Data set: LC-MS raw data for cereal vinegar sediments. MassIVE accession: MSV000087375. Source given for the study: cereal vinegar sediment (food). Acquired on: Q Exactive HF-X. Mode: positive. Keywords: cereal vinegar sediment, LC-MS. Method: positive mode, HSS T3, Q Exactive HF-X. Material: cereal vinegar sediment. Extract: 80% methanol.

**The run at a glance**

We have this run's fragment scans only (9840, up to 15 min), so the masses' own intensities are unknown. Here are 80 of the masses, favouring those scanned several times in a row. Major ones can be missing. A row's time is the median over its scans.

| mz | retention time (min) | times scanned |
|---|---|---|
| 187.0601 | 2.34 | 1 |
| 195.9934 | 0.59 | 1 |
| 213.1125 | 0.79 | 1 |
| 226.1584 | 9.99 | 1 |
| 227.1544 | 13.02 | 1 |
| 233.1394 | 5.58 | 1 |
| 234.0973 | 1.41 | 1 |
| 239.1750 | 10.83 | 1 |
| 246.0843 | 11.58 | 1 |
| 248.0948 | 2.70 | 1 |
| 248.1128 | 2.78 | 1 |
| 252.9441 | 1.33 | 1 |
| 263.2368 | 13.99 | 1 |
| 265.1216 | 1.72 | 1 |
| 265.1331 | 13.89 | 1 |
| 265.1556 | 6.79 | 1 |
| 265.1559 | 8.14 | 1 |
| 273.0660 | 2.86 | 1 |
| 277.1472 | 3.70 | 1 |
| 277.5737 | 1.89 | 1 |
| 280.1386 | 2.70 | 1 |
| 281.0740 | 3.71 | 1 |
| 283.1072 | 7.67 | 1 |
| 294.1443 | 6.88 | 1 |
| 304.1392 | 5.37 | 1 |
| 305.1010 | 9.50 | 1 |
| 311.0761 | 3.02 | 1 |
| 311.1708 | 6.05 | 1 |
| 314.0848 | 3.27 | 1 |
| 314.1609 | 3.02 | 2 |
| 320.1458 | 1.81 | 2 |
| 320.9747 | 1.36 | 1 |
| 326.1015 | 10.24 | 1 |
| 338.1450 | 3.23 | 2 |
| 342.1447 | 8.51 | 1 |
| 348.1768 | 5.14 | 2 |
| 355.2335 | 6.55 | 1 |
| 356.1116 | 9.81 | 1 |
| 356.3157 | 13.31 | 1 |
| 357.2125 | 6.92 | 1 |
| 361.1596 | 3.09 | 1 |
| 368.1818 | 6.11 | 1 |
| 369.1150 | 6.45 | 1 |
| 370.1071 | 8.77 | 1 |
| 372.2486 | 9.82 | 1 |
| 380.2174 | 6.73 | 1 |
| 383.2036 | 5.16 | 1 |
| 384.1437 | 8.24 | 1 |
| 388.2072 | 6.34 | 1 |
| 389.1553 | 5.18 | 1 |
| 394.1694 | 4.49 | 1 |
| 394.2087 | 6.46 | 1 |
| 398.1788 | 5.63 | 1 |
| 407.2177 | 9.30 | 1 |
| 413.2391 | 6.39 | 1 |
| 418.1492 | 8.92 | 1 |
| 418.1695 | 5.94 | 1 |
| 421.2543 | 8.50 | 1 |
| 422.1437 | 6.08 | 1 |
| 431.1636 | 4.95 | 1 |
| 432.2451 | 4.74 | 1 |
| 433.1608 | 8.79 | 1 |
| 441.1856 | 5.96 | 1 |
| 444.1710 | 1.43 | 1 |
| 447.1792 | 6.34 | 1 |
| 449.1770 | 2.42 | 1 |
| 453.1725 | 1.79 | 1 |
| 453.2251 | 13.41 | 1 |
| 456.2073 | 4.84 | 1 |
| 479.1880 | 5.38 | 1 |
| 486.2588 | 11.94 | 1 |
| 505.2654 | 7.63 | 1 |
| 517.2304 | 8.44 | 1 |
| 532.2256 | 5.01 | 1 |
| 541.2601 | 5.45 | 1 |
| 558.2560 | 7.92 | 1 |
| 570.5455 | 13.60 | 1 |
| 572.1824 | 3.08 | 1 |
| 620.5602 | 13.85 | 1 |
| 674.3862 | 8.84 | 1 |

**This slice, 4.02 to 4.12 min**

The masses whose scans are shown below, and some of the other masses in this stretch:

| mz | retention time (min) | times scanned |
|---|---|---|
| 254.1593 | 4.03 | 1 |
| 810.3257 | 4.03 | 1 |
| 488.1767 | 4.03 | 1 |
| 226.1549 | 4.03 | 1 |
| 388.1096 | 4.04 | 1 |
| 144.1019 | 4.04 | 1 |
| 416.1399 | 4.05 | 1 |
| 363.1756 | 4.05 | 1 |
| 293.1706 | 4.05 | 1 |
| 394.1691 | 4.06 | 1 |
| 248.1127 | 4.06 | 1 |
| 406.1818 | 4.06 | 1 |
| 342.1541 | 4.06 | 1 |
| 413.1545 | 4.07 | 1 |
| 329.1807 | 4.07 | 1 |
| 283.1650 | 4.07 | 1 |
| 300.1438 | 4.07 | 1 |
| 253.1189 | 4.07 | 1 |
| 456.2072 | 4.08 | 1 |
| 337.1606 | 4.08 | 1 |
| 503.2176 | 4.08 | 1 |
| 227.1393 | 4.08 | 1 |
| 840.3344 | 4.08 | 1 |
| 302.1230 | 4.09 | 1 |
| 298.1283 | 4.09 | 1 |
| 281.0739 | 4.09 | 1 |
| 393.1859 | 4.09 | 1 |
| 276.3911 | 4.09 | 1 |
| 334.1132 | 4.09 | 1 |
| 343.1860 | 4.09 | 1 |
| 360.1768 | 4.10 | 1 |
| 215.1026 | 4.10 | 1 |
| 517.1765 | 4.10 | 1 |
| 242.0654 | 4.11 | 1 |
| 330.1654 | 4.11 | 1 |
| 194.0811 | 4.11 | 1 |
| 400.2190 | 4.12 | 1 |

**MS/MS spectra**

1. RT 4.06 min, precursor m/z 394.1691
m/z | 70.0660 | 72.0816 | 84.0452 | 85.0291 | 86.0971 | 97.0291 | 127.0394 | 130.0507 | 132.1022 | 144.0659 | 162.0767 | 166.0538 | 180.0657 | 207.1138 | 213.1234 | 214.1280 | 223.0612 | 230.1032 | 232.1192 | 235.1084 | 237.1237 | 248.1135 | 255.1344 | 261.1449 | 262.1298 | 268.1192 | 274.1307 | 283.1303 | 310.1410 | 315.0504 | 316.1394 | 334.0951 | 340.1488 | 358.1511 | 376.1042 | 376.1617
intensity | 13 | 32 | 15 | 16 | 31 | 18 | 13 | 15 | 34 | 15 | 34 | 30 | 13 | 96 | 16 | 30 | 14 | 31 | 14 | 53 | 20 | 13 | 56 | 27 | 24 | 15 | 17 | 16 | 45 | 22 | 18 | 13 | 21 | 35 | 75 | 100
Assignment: Precursor loses C6H10O4 to 248.1135. Low-mass fragments fit 162.0767 C6H12NO4+, 144.0659 C6H10NO3+, 132.1022 C6H14NO2+, 130.0507 C5H8NO3+, 127.0394 C6H7O3+, 97.0291 C5H5O2+, 86.0971 C5H12N+, 85.0291 C4H5O2+, 84.0452 C4H6NO+, 72.0816 C4H10N+, 70.0660 C4H8N+.

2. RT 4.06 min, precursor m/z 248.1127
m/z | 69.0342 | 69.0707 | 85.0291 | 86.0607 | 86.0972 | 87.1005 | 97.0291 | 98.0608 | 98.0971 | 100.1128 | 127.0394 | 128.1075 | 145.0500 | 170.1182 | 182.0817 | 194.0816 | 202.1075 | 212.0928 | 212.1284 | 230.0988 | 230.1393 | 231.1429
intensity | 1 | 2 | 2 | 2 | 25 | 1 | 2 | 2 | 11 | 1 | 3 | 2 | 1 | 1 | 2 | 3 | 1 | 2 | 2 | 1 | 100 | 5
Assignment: Likely formula C10H17NO6 ([M+H]+, ion C10H18NO6+). Some main peaks are unassigned, so the spectrum may be mixed.

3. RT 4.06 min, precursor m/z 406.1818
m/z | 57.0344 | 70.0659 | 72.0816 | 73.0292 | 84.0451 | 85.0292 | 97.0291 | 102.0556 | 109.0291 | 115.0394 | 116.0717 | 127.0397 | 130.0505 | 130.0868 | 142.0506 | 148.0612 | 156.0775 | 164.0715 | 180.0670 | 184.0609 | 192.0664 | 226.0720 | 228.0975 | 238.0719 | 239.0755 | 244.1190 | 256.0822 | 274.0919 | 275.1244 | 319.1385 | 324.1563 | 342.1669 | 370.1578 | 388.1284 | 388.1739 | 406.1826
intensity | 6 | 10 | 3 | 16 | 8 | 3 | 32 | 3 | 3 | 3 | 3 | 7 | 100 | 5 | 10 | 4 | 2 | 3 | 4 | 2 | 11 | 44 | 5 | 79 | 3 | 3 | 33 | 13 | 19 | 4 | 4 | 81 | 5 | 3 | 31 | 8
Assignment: Precursor loses H2O to 388.1739, CH2O2 + H2O to 342.1669. Low-mass fragments fit 142.0506 C6H8NO3+, 130.0505 C5H8NO3+, 127.0397 C6H7O3+, 97.0291 C5H5O2+, 84.0451 C4H6NO+, 73.0292 C3H5O2+, 70.0659 C4H8N+.

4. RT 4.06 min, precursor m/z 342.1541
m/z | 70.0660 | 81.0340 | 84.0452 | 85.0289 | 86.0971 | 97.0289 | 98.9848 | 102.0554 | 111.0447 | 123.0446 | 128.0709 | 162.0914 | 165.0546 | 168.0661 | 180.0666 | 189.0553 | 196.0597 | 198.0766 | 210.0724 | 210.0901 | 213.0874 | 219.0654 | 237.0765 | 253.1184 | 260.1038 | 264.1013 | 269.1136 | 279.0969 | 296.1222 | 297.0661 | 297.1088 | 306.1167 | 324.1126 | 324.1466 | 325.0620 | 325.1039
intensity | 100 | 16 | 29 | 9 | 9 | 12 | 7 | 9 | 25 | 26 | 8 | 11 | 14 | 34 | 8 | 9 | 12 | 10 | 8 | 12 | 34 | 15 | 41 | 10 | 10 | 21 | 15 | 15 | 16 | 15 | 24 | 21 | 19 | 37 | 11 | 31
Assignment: Precursor loses C6H12O6 to 162.0914. Candidate ion formulas, none certain: C16H24NO7+ 0.92. If right, neutral C16H23NO7, [M+H]+. Assuming C16H24NO7+: assigned ions: 324.1466 C16H22NO6+, 237.0765 C12H13O5+, 198.0766 C9H12NO4+, 180.0666 C9H10NO3+, 168.0661 C8H10NO3+, 165.0546 C9H9O3+, 162.0914 C10H12NO+, 128.0709 C6H10NO2+, 123.0446 C7H7O2+, 111.0447 C6H7O2+, 102.0554 C4H8NO2+, 97.0289 C5H5O2+, 86.0971 C5H12N+, 85.0289 C4H5O2+, 84.0452 C4H6NO+, 81.0340 C5H5O+, 70.0660 C4H8N+.

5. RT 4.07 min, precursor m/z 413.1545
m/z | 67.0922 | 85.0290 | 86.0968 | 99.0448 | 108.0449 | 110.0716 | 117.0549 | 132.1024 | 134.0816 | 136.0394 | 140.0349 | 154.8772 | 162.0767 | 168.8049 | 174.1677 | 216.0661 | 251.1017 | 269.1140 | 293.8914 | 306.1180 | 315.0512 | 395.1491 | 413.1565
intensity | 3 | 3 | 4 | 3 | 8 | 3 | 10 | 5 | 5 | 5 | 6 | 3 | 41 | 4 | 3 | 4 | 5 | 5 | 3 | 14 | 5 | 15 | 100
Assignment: Low-mass fragments fit 162.0767 C6H12NO4+, 140.0349 C6H6NO3+, 136.0394 C7H6NO2+, 134.0816 C5H12NO3+, 132.1024 C6H14NO2+, 117.0549 C5H9O3+, 110.0716 C5H8N3+, 108.0449 C6H6NO+, 99.0448 C5H7O2+, 86.0968 C5H12N+, 85.0290 C4H5O2+.

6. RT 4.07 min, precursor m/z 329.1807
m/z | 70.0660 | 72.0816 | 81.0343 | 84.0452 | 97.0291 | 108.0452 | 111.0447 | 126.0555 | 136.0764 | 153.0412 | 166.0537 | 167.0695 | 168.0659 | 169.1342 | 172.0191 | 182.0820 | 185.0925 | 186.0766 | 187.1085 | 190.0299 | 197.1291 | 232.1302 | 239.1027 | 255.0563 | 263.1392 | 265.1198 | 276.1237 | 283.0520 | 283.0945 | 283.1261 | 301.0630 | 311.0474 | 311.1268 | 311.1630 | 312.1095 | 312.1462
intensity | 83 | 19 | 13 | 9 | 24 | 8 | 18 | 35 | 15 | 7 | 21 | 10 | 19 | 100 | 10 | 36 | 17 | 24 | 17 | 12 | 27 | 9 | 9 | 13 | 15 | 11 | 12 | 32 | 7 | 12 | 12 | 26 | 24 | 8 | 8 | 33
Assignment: Low-mass fragments fit 169.1342 C9H17N2O+, 168.0659 C8H10NO3+, 136.0764 C8H10NO+, 126.0555 C6H8NO2+, 111.0447 C6H7O2+, 108.0452 C6H6NO+, 97.0291 C5H5O2+, 84.0452 C4H6NO+, 81.0343 C5H5O+, 72.0816 C4H10N+, 70.0660 C4H8N+.

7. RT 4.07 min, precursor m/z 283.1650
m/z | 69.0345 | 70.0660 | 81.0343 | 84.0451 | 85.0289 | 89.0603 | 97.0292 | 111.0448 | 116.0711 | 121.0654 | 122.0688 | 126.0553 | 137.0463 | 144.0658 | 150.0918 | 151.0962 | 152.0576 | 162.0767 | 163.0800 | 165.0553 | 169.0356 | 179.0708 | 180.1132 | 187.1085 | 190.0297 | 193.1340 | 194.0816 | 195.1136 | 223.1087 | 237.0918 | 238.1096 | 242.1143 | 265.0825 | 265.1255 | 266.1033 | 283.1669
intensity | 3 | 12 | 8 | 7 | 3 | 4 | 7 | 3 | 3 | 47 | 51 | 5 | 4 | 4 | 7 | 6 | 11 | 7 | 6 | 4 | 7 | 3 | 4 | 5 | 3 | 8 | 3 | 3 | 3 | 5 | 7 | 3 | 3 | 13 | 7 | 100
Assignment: Precursor loses C2H7N to 238.1096. Candidate ion formulas, none certain: C14H23N2O4+ 0.82. If right, neutral C14H22N2O4, [M+H]+. Assuming C14H23N2O4+: assigned ions: 223.1087 C11H15N2O3+, 195.1136 C10H15N2O2+, 194.0816 C10H12NO3+, 193.1340 C11H17N2O+, 187.1085 C8H15N2O3+, 179.0708 C10H11O3+, 165.0553 C9H9O3+, 162.0767 C6H12NO4+, 151.0962 C6H15O4+, 150.0918 C9H12NO+, 144.0658 C6H10NO3+, 126.0553 C6H8NO2+, 121.0654 C8H9O+, 116.0711 C5H10NO2+, 111.0448 C6H7O2+, 97.0292 C5H5O2+, 85.0289 C4H5O2+, 84.0451 C4H6NO+, 81.0343 C5H5O+, 70.0660 C4H8N+, 69.0345 C4H5O+.

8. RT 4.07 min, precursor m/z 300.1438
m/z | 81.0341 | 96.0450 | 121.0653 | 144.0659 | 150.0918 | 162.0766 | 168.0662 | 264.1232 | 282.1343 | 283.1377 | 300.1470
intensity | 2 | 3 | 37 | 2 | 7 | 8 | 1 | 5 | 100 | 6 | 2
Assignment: Likely formula C14H21NO6 ([M+H]+, ion C14H22NO6+).
Assigned peaks: 121.0653 = C8H9O+; 150.0918 = C9H12NO+; 162.0766 = C6H12NO4+; 282.1343 = C14H20NO5+ loss of H2O; 300.1470 = C14H22NO6+ (precursor)
Ranked candidates for C14H21NO6 [M+H]+: Oc1ccc(CCNCC2(O)OCC(O)C(O)C2O)cc1 (in silico) 6%; OCC1OC(O)(CNCCc2ccc(O)cc2)C(O)C1O (in silico) 5%; none of these 89%

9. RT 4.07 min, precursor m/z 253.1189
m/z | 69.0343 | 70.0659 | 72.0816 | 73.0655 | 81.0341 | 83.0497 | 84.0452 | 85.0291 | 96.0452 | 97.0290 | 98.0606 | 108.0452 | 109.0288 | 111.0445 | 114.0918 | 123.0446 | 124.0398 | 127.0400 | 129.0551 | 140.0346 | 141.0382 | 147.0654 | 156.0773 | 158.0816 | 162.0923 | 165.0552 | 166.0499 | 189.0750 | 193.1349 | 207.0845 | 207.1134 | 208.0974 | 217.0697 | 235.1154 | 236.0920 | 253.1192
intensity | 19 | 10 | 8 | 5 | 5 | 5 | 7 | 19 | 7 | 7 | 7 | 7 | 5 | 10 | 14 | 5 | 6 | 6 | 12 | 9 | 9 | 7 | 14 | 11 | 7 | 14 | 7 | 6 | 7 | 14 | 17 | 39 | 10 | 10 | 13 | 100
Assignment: Best ion formula, uncertain: C12H17N2O4+.
Assigned peaks: 69.0343 = C4H5O+; 70.0659 = C4H8N+; 72.0816 = C4H10N+; 73.0655 = C4H9O+; 81.0341 = C5H5O+; 83.0497 = C5H7O+; 84.0452 = C4H6NO+; 85.0291 = C4H5O2+; 96.0452 = C5H6NO+; 97.0290 = C5H5O2+; 98.0606 = C5H8NO+; 108.0452 = C6H6NO+; 109.0288 = C6H5O2+; 111.0445 = C6H7O2+; 114.0918 = C6H12NO+; 123.0446 = C7H7O2+; 124.0398 = C6H6NO2+; 127.0400 = C6H7O3+; 129.0551 = C6H9O3+; 140.0346 = C6H6NO3+; 147.0654 = C6H11O4+; 158.0816 = C7H12NO3+ loss of C5H5NO; 162.0923 = C10H12NO+ loss of C2H5NO3; 165.0552 = C9H9O3+ loss of C3H8N2O; 166.0499 = C8H8NO3+ loss of C4H9NO; 207.1134 = C11H15N2O2+ loss of CH2O2; 208.0974 = C11H14NO3+ loss of CH3NO; 236.0920 = C12H14NO4+ loss of NH3; 253.1192 = C12H17N2O4+ (precursor)

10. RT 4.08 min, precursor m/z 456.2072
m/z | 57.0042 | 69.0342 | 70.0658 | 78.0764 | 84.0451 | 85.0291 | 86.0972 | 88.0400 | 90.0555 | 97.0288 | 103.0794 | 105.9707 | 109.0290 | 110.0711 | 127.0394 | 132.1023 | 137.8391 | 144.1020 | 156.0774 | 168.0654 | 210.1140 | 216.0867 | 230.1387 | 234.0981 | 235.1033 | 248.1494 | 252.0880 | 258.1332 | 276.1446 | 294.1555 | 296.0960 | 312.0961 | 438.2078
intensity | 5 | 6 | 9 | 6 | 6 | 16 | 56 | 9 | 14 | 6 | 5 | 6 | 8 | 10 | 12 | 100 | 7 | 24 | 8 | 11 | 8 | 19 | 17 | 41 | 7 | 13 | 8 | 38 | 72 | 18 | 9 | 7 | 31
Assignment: Likely formula C18H33NO12 ([M+H]+, ion C18H34NO12+).
Assigned peaks: 69.0342 = C4H5O+; 70.0658 = C4H8N+; 84.0451 = C4H6NO+; 85.0291 = C4H5O2+; 86.0972 = C5H12N+; 88.0400 = C3H6NO2+; 90.0555 = C3H8NO2+; 97.0288 = C5H5O2+; 109.0290 = C6H5O2+; 127.0394 = C6H7O3+; 132.1023 = C6H14NO2+; 144.1020 = C7H14NO2+; 168.0654 = C8H10NO3+; 210.1140 = C11H16NO3+; 216.0867 = C9H14NO5+; 234.0981 = C9H16NO6+; 276.1446 = C12H22NO6+; 294.1555 = C12H24NO7+

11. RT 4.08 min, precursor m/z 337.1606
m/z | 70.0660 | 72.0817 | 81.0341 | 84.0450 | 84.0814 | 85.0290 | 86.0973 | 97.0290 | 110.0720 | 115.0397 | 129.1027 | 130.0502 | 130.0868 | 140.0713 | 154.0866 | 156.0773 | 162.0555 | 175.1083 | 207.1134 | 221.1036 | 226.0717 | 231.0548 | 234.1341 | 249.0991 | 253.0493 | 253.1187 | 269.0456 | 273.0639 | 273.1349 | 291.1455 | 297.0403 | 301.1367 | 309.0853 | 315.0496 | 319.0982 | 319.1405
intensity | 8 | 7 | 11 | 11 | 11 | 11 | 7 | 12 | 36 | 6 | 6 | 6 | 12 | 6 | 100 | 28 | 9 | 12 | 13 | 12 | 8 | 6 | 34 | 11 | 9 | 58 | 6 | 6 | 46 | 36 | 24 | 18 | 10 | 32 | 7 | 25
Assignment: Likely formula C13H24N2O8 ([M+H]+, ion C13H25N2O8+).
Assigned peaks: 70.0660 = C4H8N+; 72.0817 = C4H10N+; 81.0341 = C5H5O+; 84.0450 = C4H6NO+; 84.0814 = C5H10N+; 85.0290 = C4H5O2+; 86.0973 = C5H12N+; 97.0290 = C5H5O2+; 115.0397 = C5H7O3+; 129.1027 = C6H13N2O+; 130.0502 = C5H8NO3+; 130.0868 = C6H12NO2+; 140.0713 = C7H10NO2+; 154.0866 = C8H12NO2+; 162.0555 = C9H8NO2+; 175.1083 = C7H15N2O3+; 207.1134 = C11H15N2O2+; 221.1036 = C9H17O6+; 226.0717 = C10H12NO5+; 234.1341 = C10H20NO5+; 253.1187 = C12H17N2O4+

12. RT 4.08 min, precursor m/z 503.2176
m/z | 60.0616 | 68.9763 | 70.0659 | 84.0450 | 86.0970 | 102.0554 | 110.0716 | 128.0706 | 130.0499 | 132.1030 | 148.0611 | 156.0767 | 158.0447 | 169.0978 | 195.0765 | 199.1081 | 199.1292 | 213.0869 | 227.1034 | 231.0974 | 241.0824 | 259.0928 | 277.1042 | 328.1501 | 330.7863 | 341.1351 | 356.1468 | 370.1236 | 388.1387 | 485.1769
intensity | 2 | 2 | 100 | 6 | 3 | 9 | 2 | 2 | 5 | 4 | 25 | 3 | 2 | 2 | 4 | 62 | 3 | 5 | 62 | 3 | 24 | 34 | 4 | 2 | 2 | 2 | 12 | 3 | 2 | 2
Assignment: Low-mass fragments fit 148.0611 C5H10NO4+, 130.0499 C5H8NO3+, 102.0554 C4H8NO2+, 84.0450 C4H6NO+, 70.0659 C4H8N+.

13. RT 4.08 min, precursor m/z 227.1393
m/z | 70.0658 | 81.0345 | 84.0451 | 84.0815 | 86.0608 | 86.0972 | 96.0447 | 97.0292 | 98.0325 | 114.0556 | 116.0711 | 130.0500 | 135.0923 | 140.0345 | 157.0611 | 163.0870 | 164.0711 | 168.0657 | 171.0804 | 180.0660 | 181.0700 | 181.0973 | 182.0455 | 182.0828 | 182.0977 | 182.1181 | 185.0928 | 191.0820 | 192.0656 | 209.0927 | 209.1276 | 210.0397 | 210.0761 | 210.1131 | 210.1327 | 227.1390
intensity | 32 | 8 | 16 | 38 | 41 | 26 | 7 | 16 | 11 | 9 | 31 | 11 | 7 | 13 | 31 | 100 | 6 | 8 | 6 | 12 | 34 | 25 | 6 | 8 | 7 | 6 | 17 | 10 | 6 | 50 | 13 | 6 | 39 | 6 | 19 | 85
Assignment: Likely formula C11H18N2O3 ([M+H]+, ion C11H19N2O3+).
Assigned peaks: 70.0658 = C4H8N+; 81.0345 = C5H5O+; 84.0451 = C4H6NO+; 84.0815 = C5H10N+; 86.0608 = C4H8NO+; 86.0972 = C5H12N+; 96.0447 = C5H6NO+; 97.0292 = C5H5O2+; 114.0556 = C5H8NO2+; 116.0711 = C5H10NO2+; 130.0500 = C5H8NO3+ loss of C6H11N; 135.0923 = C8H11N2+ loss of C3H8O3; 140.0345 = C6H6NO3+ loss of C5H13N; 157.0611 = C6H9N2O3+ loss of C5H10; 163.0870 = C9H11N2O+; 164.0711 = C9H10NO2+; 168.0657 = C8H10NO3+ loss of C3H9N; 181.0973 = C9H13N2O2+ loss of C2H6O; 182.0828 = C9H12NO3+ loss of C2H7N; 182.1181 = C10H16NO2+ loss of CH3NO; 185.0928 = C8H13N2O3+ loss of C3H6; 210.1131 = C11H16NO3+ loss of NH3; 227.1390 = C11H19N2O3+ (precursor)

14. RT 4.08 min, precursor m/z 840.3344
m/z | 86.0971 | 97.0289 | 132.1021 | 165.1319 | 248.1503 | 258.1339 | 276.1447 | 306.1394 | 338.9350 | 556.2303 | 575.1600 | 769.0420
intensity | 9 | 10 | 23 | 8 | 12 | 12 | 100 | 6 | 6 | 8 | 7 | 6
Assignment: Low-mass fragments fit 132.1021 C6H14NO2+, 97.0289 C5H5O2+, 86.0971 C5H12N+.

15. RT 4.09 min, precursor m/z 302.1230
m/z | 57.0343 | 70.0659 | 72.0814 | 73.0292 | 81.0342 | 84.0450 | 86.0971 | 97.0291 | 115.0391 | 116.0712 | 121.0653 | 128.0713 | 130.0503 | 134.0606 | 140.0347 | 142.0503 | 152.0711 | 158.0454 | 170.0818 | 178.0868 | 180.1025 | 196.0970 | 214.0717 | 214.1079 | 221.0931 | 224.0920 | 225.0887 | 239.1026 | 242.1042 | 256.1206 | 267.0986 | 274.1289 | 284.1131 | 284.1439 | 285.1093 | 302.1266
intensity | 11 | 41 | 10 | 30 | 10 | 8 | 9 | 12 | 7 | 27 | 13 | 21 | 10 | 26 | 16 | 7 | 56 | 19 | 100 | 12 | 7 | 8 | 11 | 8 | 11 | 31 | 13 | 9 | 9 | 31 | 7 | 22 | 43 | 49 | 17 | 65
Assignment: Likely formula C13H19NO7 ([M+H]+, ion C13H20NO7+).
Assigned peaks: 57.0343 = C3H5O+; 70.0659 = C4H8N+; 72.0814 = C4H10N+; 73.0292 = C3H5O2+; 81.0342 = C5H5O+; 84.0450 = C4H6NO+; 86.0971 = C5H12N+; 97.0291 = C5H5O2+; 115.0391 = C5H7O3+; 116.0712 = C5H10NO2+; 121.0653 = C8H9O+; 128.0713 = C6H10NO2+; 130.0503 = C5H8NO3+; 134.0606 = C8H8NO+; 140.0347 = C6H6NO3+; 142.0503 = C6H8NO3+; 152.0711 = C8H10NO2+; 158.0454 = C6H8NO4+; 170.0818 = C8H12NO3+; 178.0868 = C10H12NO2+; 180.1025 = C10H14NO2+; 196.0970 = C10H14NO3+; 214.0717 = C9H12NO5+ loss of C4H8O2; 214.1079 = C10H16NO4+ loss of C3H4O3; 224.0920 = C11H14NO4+ loss of C2H6O3; 242.1042 = C11H16NO5+ loss of C2H4O2; 274.1289 = C12H20NO6+ loss of CO; 302.1266 = C13H20NO7+ (precursor)

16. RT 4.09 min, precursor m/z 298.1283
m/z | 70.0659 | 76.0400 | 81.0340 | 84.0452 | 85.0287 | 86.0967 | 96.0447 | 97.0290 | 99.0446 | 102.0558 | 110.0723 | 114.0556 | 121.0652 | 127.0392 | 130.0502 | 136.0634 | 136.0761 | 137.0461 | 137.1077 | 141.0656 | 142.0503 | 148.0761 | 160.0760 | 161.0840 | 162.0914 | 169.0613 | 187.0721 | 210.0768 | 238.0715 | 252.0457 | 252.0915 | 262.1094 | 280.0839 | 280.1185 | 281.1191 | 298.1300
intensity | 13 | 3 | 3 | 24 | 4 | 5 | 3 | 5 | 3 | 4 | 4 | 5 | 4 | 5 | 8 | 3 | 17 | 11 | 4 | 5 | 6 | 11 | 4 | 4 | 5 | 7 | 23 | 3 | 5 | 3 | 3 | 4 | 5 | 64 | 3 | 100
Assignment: Best ion formula, uncertain: C14H20NO6+.
Assigned peaks: 70.0659 = C4H8N+; 76.0400 = C2H6NO2+; 81.0340 = C5H5O+; 84.0452 = C4H6NO+; 85.0287 = C4H5O2+; 86.0967 = C5H12N+; 96.0447 = C5H6NO+; 97.0290 = C5H5O2+; 99.0446 = C5H7O2+; 102.0558 = C4H8NO2+; 114.0556 = C5H8NO2+; 121.0652 = C8H9O+; 127.0392 = C6H7O3+; 130.0502 = C5H8NO3+; 136.0761 = C8H10NO+; 142.0503 = C6H8NO3+; 148.0761 = C9H10NO+; 160.0760 = C10H10NO+; 162.0914 = C10H12NO+; 210.0768 = C10H12NO4+ loss of C4H8O2; 238.0715 = C11H12NO5+ loss of C3H8O; 262.1094 = C14H16NO4+ loss of 2 H2O; 280.1185 = C14H18NO5+ loss of H2O; 298.1300 = C14H20NO6+ (precursor)
Ranked candidates for C14H19NO6 [M+H]+: COc1ccc(C=NC2C(O)OC(CO)C(O)C2O)cc1 38%; Cc1cccc(C=NC2C(O)OC(CO)C(O)C2O)c1O 6%; none of these 56%

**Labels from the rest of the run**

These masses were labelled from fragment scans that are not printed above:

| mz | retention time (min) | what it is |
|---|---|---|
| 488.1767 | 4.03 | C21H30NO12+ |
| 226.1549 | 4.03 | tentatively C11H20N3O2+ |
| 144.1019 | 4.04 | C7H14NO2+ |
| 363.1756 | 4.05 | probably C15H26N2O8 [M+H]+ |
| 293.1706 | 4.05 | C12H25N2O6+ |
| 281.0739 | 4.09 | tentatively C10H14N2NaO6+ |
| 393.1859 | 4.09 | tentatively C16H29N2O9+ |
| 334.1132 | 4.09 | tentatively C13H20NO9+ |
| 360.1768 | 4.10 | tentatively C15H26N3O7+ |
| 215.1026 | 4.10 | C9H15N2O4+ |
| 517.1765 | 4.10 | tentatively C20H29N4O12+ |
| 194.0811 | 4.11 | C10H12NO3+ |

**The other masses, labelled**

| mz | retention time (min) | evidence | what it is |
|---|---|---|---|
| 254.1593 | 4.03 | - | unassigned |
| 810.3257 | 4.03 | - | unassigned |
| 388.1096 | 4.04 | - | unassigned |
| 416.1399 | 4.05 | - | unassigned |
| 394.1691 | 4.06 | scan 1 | unassigned |
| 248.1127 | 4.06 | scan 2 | probably C10H17NO6 [M+H]+ (the spectrum may be mixed) |
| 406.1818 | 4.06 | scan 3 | unassigned |
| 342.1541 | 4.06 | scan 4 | unassigned |
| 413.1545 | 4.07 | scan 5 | unassigned |
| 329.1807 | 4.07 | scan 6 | unassigned |
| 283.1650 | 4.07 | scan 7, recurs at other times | unassigned (perhaps background, or a peak's tail) |
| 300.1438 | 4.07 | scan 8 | probably C14H21NO6 [M+H]+ |
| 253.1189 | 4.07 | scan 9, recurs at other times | tentatively C12H17N2O4+ (perhaps background, or a peak's tail) |
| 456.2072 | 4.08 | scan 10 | probably C18H33NO12 [M+H]+ |
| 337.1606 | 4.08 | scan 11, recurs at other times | probably C13H24N2O8 [M+H]+ (perhaps background, or a peak's tail) |
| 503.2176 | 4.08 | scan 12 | unassigned |
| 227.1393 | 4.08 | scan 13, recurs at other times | probably C11H18N2O3 [M+H]+ (perhaps background, or a peak's tail) |
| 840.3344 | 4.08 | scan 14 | unassigned |
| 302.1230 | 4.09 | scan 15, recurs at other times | probably C13H19NO7 [M+H]+ (perhaps background, or a peak's tail) |
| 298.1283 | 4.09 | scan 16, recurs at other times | tentatively C14H20NO6+ (perhaps background, or a peak's tail) |
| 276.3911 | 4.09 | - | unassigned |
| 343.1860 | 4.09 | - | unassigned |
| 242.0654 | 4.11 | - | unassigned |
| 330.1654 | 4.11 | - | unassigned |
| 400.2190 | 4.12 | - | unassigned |